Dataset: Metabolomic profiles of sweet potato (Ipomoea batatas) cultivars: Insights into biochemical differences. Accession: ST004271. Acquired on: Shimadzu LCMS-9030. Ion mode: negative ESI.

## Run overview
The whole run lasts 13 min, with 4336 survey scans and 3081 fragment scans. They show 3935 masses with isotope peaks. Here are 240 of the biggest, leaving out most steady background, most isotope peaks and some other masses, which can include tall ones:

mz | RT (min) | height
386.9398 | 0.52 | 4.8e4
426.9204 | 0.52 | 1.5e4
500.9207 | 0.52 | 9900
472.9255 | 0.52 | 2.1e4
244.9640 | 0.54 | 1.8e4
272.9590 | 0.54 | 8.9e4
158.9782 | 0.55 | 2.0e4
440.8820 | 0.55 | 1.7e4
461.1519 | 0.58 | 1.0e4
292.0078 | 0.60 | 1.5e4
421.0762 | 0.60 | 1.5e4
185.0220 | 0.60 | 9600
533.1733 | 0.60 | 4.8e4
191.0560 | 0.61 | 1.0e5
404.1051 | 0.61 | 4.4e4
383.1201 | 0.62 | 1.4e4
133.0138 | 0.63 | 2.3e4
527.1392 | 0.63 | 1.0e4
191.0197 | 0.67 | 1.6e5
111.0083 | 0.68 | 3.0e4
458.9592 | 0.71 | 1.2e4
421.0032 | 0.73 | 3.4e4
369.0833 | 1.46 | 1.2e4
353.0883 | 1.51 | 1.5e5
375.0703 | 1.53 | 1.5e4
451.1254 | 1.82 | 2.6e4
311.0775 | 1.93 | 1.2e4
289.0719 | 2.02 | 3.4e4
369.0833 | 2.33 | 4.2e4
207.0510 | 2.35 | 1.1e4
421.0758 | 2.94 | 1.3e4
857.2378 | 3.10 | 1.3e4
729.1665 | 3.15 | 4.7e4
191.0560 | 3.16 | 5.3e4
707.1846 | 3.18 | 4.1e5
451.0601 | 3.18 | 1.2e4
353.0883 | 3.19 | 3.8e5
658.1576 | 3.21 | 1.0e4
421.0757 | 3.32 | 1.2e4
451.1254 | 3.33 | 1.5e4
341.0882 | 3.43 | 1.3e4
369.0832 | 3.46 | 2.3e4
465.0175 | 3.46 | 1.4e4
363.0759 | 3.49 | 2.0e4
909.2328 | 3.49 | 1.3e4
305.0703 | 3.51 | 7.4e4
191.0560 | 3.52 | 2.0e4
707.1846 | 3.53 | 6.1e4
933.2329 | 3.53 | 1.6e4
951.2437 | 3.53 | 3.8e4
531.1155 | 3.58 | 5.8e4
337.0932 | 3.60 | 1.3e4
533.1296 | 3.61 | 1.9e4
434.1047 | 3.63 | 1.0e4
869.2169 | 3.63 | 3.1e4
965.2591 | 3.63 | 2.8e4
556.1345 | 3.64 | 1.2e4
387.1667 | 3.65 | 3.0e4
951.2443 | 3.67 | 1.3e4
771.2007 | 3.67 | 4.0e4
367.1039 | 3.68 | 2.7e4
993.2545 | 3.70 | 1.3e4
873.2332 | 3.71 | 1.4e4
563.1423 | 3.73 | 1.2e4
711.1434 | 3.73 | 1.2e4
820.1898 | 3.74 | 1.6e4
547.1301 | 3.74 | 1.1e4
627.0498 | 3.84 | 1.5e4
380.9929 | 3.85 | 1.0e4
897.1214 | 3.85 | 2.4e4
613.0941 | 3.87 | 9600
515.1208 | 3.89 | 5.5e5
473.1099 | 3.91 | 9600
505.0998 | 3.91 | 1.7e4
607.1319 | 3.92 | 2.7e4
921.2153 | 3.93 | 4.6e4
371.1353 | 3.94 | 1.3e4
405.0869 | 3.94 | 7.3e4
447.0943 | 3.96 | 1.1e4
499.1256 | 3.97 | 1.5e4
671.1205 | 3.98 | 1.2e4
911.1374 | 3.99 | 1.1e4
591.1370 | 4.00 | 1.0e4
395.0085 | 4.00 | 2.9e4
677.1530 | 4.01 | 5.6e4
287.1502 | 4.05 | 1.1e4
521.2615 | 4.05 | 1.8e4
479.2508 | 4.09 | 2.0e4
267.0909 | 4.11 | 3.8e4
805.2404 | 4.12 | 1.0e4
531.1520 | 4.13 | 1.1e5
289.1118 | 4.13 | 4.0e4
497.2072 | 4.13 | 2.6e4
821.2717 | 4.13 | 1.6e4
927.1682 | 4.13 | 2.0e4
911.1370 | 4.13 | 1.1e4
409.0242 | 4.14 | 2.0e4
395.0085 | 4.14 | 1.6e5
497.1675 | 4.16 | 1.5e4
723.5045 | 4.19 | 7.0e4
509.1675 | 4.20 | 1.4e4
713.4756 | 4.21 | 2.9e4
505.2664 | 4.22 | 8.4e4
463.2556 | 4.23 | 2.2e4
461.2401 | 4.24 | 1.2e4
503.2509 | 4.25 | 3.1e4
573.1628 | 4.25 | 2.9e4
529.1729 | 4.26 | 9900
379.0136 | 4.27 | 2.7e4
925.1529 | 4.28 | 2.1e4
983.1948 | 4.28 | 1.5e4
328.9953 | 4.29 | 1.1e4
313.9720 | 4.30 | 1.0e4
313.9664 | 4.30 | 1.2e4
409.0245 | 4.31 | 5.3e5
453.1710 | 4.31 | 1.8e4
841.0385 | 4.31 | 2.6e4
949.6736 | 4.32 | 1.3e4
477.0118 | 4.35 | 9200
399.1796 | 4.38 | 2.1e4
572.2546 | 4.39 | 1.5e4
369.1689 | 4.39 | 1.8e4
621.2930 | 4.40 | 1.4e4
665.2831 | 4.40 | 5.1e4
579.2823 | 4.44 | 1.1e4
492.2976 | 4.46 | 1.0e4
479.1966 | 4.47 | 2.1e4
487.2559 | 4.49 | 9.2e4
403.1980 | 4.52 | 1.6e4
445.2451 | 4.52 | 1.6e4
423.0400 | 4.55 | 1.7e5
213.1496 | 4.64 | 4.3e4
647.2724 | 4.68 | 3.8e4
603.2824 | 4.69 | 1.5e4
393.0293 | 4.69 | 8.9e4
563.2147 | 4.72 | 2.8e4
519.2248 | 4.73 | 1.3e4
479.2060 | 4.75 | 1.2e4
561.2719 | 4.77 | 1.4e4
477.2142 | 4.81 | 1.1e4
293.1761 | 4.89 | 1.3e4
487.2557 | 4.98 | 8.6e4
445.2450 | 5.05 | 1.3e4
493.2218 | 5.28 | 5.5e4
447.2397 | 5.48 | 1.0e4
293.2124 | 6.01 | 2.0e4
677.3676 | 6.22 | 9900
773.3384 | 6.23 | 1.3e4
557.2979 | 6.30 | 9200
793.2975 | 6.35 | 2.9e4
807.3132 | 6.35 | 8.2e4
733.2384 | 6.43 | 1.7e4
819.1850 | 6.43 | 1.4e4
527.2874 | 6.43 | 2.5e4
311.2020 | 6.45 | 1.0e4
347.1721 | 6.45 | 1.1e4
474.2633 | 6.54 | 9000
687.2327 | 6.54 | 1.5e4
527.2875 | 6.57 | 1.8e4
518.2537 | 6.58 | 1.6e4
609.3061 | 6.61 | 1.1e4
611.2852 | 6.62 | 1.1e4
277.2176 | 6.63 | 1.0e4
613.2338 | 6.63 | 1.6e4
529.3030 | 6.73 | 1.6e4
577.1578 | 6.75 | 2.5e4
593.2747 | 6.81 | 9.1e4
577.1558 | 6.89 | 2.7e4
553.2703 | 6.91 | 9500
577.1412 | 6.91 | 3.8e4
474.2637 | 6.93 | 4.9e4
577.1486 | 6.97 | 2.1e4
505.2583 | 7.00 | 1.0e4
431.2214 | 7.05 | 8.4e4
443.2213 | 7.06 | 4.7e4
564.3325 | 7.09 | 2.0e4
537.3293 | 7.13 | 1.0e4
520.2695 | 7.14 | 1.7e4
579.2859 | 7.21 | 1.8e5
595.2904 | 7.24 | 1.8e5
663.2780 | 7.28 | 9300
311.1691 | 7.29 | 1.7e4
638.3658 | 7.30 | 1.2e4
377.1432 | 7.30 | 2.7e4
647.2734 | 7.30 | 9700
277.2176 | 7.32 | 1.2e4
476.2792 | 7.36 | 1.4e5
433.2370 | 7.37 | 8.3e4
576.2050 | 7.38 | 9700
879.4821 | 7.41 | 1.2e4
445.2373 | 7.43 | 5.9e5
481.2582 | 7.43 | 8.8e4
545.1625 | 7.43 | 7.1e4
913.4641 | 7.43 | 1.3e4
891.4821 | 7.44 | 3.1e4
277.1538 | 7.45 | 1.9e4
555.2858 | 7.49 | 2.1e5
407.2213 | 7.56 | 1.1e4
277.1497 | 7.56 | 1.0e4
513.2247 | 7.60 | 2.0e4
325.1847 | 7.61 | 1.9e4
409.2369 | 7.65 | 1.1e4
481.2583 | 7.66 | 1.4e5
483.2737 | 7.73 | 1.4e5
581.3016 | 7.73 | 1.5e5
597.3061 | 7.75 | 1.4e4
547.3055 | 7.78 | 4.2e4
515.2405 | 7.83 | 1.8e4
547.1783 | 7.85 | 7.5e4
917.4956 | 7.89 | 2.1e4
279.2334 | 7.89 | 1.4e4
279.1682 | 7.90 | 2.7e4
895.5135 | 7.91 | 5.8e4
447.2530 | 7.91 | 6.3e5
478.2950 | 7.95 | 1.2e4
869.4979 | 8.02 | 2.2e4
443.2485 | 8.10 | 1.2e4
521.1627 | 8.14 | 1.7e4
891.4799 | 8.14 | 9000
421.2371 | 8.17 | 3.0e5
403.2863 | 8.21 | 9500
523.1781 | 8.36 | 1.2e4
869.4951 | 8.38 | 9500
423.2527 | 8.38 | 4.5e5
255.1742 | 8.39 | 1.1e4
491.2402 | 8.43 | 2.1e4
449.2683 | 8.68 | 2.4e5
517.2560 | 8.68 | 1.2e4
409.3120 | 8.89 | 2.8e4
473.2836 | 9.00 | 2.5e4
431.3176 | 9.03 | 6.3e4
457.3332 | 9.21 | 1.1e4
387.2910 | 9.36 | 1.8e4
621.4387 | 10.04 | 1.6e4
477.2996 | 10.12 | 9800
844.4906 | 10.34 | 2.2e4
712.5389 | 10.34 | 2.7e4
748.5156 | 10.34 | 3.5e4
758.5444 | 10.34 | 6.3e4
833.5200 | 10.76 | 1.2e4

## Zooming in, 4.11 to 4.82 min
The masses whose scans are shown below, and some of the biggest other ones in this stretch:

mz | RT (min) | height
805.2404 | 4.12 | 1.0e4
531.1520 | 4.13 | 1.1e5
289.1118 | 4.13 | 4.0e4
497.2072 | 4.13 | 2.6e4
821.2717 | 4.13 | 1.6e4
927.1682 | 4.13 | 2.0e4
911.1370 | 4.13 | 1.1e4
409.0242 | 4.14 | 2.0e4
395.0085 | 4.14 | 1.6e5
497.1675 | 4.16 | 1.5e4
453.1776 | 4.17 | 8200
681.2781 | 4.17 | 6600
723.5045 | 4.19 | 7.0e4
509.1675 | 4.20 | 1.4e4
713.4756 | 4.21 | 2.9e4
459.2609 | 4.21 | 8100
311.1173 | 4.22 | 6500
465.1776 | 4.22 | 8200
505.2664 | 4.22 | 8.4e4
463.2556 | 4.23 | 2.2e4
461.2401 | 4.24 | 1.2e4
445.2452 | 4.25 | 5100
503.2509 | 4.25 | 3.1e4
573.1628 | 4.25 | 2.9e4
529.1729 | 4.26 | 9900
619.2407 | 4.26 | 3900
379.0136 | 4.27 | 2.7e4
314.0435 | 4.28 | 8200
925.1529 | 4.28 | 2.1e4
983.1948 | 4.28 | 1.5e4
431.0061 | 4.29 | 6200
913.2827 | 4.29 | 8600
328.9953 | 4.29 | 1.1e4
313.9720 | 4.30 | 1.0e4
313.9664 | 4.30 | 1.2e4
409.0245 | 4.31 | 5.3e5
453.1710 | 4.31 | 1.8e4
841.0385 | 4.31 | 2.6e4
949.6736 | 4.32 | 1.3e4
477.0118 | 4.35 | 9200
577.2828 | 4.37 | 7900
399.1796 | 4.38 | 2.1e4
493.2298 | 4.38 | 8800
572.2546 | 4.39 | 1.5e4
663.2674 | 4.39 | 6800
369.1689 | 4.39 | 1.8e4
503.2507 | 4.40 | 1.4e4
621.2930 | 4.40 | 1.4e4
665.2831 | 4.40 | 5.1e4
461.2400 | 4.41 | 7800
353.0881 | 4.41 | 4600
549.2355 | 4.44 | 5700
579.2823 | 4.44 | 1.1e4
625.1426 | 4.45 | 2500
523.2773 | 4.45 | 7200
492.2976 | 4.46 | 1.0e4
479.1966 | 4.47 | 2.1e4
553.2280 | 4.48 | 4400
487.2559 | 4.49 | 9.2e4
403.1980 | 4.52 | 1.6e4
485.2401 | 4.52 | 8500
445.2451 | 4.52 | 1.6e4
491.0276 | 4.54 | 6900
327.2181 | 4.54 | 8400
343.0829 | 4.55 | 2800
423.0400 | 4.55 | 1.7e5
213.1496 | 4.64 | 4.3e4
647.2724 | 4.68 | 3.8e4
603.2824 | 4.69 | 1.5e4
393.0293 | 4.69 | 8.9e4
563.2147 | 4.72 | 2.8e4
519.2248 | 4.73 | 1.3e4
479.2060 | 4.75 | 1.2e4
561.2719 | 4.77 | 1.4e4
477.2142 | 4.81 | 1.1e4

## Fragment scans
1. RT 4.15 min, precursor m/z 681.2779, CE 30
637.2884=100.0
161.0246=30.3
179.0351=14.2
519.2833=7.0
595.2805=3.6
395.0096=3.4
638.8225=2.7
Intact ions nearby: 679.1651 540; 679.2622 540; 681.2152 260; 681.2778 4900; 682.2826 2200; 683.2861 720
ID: Ion C33H45O15-, likely [M-H]- of C33H46O15; structure open.

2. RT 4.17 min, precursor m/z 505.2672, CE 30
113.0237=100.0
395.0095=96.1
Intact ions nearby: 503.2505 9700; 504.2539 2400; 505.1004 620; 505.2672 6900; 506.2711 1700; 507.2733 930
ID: Tentative composition C24H41O11-. A better scan would help confirm this.
Peak assignments: 113.0237: C5H5O3-

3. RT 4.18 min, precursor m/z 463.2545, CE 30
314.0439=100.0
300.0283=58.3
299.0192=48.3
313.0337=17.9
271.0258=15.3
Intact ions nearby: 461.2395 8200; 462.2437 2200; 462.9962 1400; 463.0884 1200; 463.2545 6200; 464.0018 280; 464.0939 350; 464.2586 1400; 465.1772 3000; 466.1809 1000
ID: Tentative composition C22H39O10-. A better scan would help confirm this. Much of the strong signal is not assigned to this ion.

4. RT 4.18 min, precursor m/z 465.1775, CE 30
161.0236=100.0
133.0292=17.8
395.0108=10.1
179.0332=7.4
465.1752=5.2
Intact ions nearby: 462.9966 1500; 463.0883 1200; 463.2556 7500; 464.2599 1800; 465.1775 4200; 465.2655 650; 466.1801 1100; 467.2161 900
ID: Ion C23H29O10-, likely [M-H]- of C23H30O10; structure open. Likely class: Cinnamic acids and derivatives.
Peak assignments: 133.0292: C8H5O2- | 161.0236: C9H5O3- | 465.1752: precursor

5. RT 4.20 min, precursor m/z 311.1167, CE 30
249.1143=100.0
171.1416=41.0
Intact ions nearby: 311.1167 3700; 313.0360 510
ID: Tentative composition C12H23O7S-. A better scan would help confirm this.

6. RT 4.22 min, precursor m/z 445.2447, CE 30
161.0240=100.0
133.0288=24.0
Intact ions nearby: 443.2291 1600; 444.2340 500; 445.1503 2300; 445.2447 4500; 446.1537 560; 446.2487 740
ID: Tentative composition C22H37O9-. Another ion of the same compound would help confirm this.
Peak assignments: 133.0288: C8H5O2- | 161.0240: C9H5O3-

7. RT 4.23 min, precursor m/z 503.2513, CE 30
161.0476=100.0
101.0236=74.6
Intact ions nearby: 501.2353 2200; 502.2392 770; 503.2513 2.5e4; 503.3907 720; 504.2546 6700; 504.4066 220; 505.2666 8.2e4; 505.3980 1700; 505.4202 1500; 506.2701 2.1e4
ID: Tentative composition C24H39O11-. A better scan would help confirm this. Much of the strong signal is not assigned to this ion.

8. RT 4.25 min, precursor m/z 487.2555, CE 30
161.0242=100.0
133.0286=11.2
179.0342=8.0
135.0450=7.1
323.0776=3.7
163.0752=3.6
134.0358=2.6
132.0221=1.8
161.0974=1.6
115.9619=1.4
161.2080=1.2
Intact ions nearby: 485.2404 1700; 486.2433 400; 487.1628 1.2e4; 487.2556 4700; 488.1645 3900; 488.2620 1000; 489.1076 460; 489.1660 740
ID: Tentative composition C24H39O10-. The spectrum may be mixed.
Peak assignments: 133.0286: C8H5O2- | 135.0450: C8H7O2- | 161.0242: C9H5O3- | 179.0342: C9H7O4-

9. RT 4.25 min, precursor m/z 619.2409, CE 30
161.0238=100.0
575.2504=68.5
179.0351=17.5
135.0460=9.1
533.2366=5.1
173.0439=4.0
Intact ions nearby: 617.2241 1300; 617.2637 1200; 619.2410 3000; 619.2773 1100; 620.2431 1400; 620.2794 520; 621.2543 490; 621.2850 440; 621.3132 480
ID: Tentative composition C31H39O13-.
Peak assignments: 135.0460: C8H7O2- | 161.0238: C9H5O3- | 179.0351: C9H7O4- | 575.2504: C30H39O11- (CO2 lost)

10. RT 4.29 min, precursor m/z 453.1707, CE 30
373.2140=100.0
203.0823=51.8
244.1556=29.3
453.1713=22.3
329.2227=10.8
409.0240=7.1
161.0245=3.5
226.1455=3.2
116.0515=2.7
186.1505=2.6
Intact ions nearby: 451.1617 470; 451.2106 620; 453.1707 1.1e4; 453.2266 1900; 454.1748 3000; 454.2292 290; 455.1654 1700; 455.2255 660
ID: Ion C21H29N2O7S-, likely [M-H]- of C21H30N2O7S; structure open.
Candidates for C21H30N2O7S [M-H]-, with the chance of each: 0.13 O=C(CCCCCCCCCOS(=O)(=O)O)NC(Cc1c[nH]c2ccccc12)C(=O)O (in silico) | 0.05 CC(CCCCCCCC(=O)NC(Cc1c[nH]c2ccccc12)C(=O)O)OS(=O)(=O)O (in silico) | 0.82 other
Peak assignments: 203.0823: C11H11N2O2- | 244.1556: C12H22NO4- | 329.2227: C20H29N2O2- | 373.2140: C21H29N2O4- (SO3 lost) | 453.1713: precursor

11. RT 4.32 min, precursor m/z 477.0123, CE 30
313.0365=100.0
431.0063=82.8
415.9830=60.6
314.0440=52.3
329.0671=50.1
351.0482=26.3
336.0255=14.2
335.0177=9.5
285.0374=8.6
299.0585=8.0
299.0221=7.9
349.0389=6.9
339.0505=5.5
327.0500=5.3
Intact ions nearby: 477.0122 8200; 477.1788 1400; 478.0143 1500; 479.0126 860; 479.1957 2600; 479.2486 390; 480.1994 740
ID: The ion is C18H14NaO12S-. Another ion of the same compound would help confirm this.

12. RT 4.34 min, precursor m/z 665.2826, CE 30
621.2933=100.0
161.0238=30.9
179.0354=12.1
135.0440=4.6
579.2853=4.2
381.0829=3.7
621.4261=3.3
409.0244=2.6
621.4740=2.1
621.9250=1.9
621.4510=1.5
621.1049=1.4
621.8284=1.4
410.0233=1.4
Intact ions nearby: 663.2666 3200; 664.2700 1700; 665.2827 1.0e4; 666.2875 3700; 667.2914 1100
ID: Ion C33H45O14-, likely [M-H]- of C33H46O14; structure open.

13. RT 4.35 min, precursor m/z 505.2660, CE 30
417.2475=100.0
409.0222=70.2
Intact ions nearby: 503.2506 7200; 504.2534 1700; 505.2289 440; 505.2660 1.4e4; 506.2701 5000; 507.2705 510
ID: Tentative composition C24H41O11-. A better scan would help confirm this.

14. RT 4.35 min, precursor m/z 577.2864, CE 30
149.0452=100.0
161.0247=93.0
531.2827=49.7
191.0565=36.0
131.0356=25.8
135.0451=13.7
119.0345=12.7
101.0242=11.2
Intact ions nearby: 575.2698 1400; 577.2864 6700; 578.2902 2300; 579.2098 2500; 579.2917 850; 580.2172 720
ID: Low-mass fragments fit 149.0452 C5H9O5-, 101.0242 C4H5O3-.

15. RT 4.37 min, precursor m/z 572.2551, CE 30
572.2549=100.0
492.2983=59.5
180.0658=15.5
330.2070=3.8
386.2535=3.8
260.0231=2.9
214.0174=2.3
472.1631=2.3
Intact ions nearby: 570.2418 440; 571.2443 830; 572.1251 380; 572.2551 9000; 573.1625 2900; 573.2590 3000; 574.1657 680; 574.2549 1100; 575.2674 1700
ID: Ion C27H42NO10S-, likely [M-H]- of C27H43NO10S; structure open.

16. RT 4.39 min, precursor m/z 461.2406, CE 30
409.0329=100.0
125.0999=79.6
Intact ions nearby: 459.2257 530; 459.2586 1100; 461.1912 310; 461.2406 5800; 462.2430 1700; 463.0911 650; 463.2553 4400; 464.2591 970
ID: Tentative composition C22H37O10-. A better scan would help confirm this. Much of the strong signal is not assigned to this ion.

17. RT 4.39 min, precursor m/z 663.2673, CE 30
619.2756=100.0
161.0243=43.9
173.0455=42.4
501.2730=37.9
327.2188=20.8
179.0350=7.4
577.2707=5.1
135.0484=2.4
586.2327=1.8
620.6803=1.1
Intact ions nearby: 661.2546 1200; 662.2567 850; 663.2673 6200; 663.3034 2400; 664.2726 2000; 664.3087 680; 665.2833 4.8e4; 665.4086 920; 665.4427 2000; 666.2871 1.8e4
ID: Ion C33H43O14-, likely [M-H]- of C33H44O14; structure open.
Peak assignments: 161.0243: C9H5O3- | 173.0455: C7H9O5- | 179.0350: C9H7O4- | 619.2756: C32H43O12- (CO2 lost)

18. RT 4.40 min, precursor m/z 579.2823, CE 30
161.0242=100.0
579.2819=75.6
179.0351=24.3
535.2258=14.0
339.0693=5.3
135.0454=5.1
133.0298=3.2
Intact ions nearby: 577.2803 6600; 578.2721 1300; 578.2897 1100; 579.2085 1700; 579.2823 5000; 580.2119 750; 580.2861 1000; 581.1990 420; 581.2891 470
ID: [M-H]- of C30H44O11; a weak lead is CC(C)C1(O)CCC2(C)C(OC3OC(COC(=O)C=Cc4ccc(O)c(O)c4)C(O)C(O)C3O)CCC(C)(O)C2C1 or something close to it. Likely class: Prenol lipids.
Candidates for C30H44O11 [M-H]-, with the chance of each: 0.32 CC(C)C1(O)CCC2(C)C(OC3OC(COC(=O)C=Cc4ccc(O)c(O)c4)C(O)C(O)C3O)CCC(C)(O)C2C1 | 0.04 CC(C)C1CCC2(C)C(O)CCC(C)(O)C2C1OC1OC(COC(=O)C=Cc2ccc(O)c(O)c2)C(O)C(O)C1O (in silico) | 0.64 other
Peak assignments: 135.0454: C8H7O2- | 161.0242: C9H5O3- | 179.0351: C9H7O4- | 579.2819: precursor

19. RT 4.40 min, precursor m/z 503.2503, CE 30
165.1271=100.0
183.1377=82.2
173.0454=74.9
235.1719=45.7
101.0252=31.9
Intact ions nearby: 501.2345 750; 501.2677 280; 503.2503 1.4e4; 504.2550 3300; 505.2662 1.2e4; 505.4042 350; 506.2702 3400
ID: Tentative composition C24H39O11-. A better scan would help confirm this.

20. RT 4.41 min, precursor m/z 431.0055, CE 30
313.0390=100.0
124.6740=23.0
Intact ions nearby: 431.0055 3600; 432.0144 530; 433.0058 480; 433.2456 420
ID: The ion is C17H12NaO10S-. Another ion of the same compound would help confirm this. Much of the strong signal is not assigned to this ion.

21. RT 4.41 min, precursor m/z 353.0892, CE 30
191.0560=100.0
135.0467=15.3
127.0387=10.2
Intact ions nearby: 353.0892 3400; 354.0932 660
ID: Likely Chlorogenic Acid, O=C(C=Cc1ccc(O)c(O)c1)OC1CC(O)(C(=O)O)CC(O)C1O or a close isomer (C16H18O9, [M-H]-). Likely class: Cinnamic acids and derivatives.
Candidates for C16H18O9 [M-H]-, with the chance of each: 0.16 Chlorogenic Acid, O=C(C=Cc1ccc(O)c(O)c1)OC1CC(O)(C(=O)O)CC(O)C1O | 0.84 other
Peak assignments: 191.0560: C7H11O6-

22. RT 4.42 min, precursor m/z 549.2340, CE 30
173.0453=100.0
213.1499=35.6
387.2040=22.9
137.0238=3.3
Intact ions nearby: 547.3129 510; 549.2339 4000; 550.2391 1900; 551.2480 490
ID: Ion C28H37O11-, likely [M-H]- of C28H38O11; structure open.
Peak assignments: 173.0453: C7H9O5- | 213.1499: C12H21O3-

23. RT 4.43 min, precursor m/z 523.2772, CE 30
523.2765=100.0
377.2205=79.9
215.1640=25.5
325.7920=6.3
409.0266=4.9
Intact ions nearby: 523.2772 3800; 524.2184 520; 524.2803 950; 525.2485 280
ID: The ion is C24H43O12-. A better scan would help confirm this.

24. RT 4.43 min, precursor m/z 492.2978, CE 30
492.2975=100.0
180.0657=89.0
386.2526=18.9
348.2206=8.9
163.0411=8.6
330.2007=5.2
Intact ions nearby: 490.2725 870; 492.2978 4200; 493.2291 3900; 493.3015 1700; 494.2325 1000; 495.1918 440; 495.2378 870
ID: Tentative composition C27H42NO7-. Likely class: Carboxylic acids and derivatives.
Peak assignments: 180.0657: C9H10NO3- | 492.2975: precursor

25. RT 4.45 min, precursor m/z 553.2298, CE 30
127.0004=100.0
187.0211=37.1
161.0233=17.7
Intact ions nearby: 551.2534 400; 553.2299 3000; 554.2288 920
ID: Tentative composition C27H37O12-. Another ion of the same compound would help confirm this. Much of the strong signal is not assigned to this ion.

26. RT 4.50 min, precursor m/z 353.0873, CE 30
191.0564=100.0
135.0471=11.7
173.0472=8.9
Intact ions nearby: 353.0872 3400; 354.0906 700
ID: Likely Chlorogenic Acid, O=C(C=Cc1ccc(O)c(O)c1)OC1CC(O)(C(=O)O)CC(O)C1O (C16H18O9, [M-H]-). Likely class: Organooxygen compounds.
Candidates for C16H18O9 [M-H]-, with the chance of each: 0.88 Chlorogenic Acid, O=C(C=Cc1ccc(O)c(O)c1)OC1CC(O)(C(=O)O)CC(O)C1O | 0.12 other
Peak assignments: 191.0564: C7H11O6- quinate

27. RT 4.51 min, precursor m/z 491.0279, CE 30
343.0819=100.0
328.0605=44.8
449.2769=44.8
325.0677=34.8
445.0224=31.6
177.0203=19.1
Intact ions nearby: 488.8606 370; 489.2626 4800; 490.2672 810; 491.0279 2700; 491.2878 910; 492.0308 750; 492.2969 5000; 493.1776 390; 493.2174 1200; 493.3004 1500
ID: The ion is C19H16NaO12S-. Another ion of the same compound would help confirm this.

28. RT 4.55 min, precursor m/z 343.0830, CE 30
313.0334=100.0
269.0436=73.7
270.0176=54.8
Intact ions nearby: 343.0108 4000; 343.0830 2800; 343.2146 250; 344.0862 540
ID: Elutes with scan 27, whose fragments include this mass, so it may be a piece broken off in the ion source. From this scan alone: Tentative composition C18H15O7-. A better scan would help confirm this. The spectrum may be mixed.

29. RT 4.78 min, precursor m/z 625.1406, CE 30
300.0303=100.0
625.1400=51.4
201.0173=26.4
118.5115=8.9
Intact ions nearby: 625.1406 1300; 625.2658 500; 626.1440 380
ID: The ion is C27H29O17-. A better scan would help confirm this.

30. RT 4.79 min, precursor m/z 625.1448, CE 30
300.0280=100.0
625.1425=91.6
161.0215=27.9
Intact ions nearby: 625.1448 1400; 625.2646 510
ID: [M-H]- of C27H30O17; a weak lead is Quercetin 3-O-sophoroside, O=c1c(OC2OC(CO)C(O)C(O)C2OC2OC(CO)C(O)C(O)C2O)c(-c2ccc(O)c(O)c2)oc2cc(O)cc(O)c12 or something close to it. A better scan would help confirm this.
Candidates for C27H30O17 [M-H]-, with the chance of each: 0.13 Quercetin 3-O-sophoroside, O=c1c(OC2OC(CO)C(O)C(O)C2OC2OC(CO)C(O)C(O)C2O)c(-c2ccc(O)c(O)c2)oc2cc(O)cc(O)c12 | 0.87 other
Peak assignments: 300.0280: C15H8O7-• | 625.1425: precursor

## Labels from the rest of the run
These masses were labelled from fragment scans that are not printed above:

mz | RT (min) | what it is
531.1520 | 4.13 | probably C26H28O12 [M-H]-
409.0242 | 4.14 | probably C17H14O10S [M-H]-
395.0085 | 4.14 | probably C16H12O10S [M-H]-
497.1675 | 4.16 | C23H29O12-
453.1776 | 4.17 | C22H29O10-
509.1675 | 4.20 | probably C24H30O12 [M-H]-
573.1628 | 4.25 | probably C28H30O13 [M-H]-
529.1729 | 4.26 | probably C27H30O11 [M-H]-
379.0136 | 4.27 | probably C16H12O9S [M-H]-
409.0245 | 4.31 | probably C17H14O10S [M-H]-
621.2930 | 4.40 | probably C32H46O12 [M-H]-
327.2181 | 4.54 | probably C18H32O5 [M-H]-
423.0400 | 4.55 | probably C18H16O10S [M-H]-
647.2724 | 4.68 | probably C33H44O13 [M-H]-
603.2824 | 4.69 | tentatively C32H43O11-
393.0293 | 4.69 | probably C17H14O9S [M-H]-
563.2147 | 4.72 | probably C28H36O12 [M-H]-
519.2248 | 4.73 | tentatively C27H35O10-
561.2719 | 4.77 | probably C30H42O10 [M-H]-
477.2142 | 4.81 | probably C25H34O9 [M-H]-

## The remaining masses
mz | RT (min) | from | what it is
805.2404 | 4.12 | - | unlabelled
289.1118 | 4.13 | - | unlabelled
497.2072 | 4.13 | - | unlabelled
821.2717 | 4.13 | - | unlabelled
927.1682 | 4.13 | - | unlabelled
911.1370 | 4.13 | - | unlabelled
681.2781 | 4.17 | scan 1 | probably C33H46O15 [M-H]-
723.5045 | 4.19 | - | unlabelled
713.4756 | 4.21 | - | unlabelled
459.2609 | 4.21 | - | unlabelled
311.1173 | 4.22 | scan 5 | tentatively C12H23O7S-
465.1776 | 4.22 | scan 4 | probably C23H30O10 [M-H]-
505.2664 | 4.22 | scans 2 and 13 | tentatively C24H41O11-
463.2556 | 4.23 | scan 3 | tentatively C22H39O10- (the spectrum may be mixed)
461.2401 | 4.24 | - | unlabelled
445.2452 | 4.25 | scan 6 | tentatively C22H37O9-
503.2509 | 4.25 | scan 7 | tentatively C24H39O11- (the spectrum may be mixed)
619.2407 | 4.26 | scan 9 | tentatively C31H39O13-
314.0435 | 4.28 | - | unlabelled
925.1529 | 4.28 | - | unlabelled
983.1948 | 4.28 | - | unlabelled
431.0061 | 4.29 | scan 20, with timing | probably [M+Na-2H]- of the molecule that gives 409.0245 (C17H14O10S)
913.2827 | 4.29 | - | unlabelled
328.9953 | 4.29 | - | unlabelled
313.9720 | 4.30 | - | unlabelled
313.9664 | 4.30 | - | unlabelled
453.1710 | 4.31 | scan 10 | probably C21H30N2O7S [M-H]-
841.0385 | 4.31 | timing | probably [2M+Na-2H]- of the molecule that gives 409.0245 (C17H14O10S)
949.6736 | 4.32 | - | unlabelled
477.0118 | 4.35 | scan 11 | probably C18H14NaO12S-
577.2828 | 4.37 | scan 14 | unlabelled
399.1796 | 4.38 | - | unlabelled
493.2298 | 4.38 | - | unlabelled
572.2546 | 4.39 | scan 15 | probably C27H43NO10S [M-H]-
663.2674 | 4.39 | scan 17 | probably C33H44O14 [M-H]-
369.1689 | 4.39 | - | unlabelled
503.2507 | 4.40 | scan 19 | tentatively C24H39O11-
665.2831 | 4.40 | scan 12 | probably C33H46O14 [M-H]-
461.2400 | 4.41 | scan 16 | tentatively C22H37O10- (the spectrum may be mixed)
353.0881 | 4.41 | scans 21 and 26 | likely Chlorogenic Acid or an isomer, C16H18O9 [M-H]-
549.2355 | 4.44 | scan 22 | probably C28H38O11 [M-H]-
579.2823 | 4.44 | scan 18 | tentatively CC(C)C1(O)CCC2(C)C(OC3OC(COC(=O)C=Cc4ccc(O)c(O)c4)C(O)C(O)C3O)CCC(C)(O)C2C1 or an isomer, C30H44O11 [M-H]-
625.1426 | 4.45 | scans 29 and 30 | tentatively Quercetin 3-O-sophoroside or an isomer, C27H30O17 [M-H]-
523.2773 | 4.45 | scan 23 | probably C24H43O12-
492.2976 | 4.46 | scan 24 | tentatively C27H42NO7-
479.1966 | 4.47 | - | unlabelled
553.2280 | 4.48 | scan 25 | tentatively C27H37O12- (the spectrum may be mixed)
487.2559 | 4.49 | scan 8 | tentatively C24H39O10- (the spectrum may be mixed)
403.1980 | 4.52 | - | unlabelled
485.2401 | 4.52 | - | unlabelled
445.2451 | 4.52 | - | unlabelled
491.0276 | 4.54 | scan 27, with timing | probably [M-H+HCOONa]- of the molecule that gives 423.0400 (C18H16O10S)
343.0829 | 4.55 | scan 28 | tentatively C18H15O7- (the spectrum may be mixed)
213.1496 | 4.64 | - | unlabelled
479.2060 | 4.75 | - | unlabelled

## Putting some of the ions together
- At 4.31 min, 3 masses probably come from one molecule, C17H14O10S: 409.0245 [M-H]-, 431.0061 [M+Na-2H]- and 841.0385 [2M+Na-2H]-.
- At 4.55 min, 2 masses probably come from one molecule, C18H16O10S: 423.0400 [M-H]- and 491.0276 [M-H+HCOONa]-.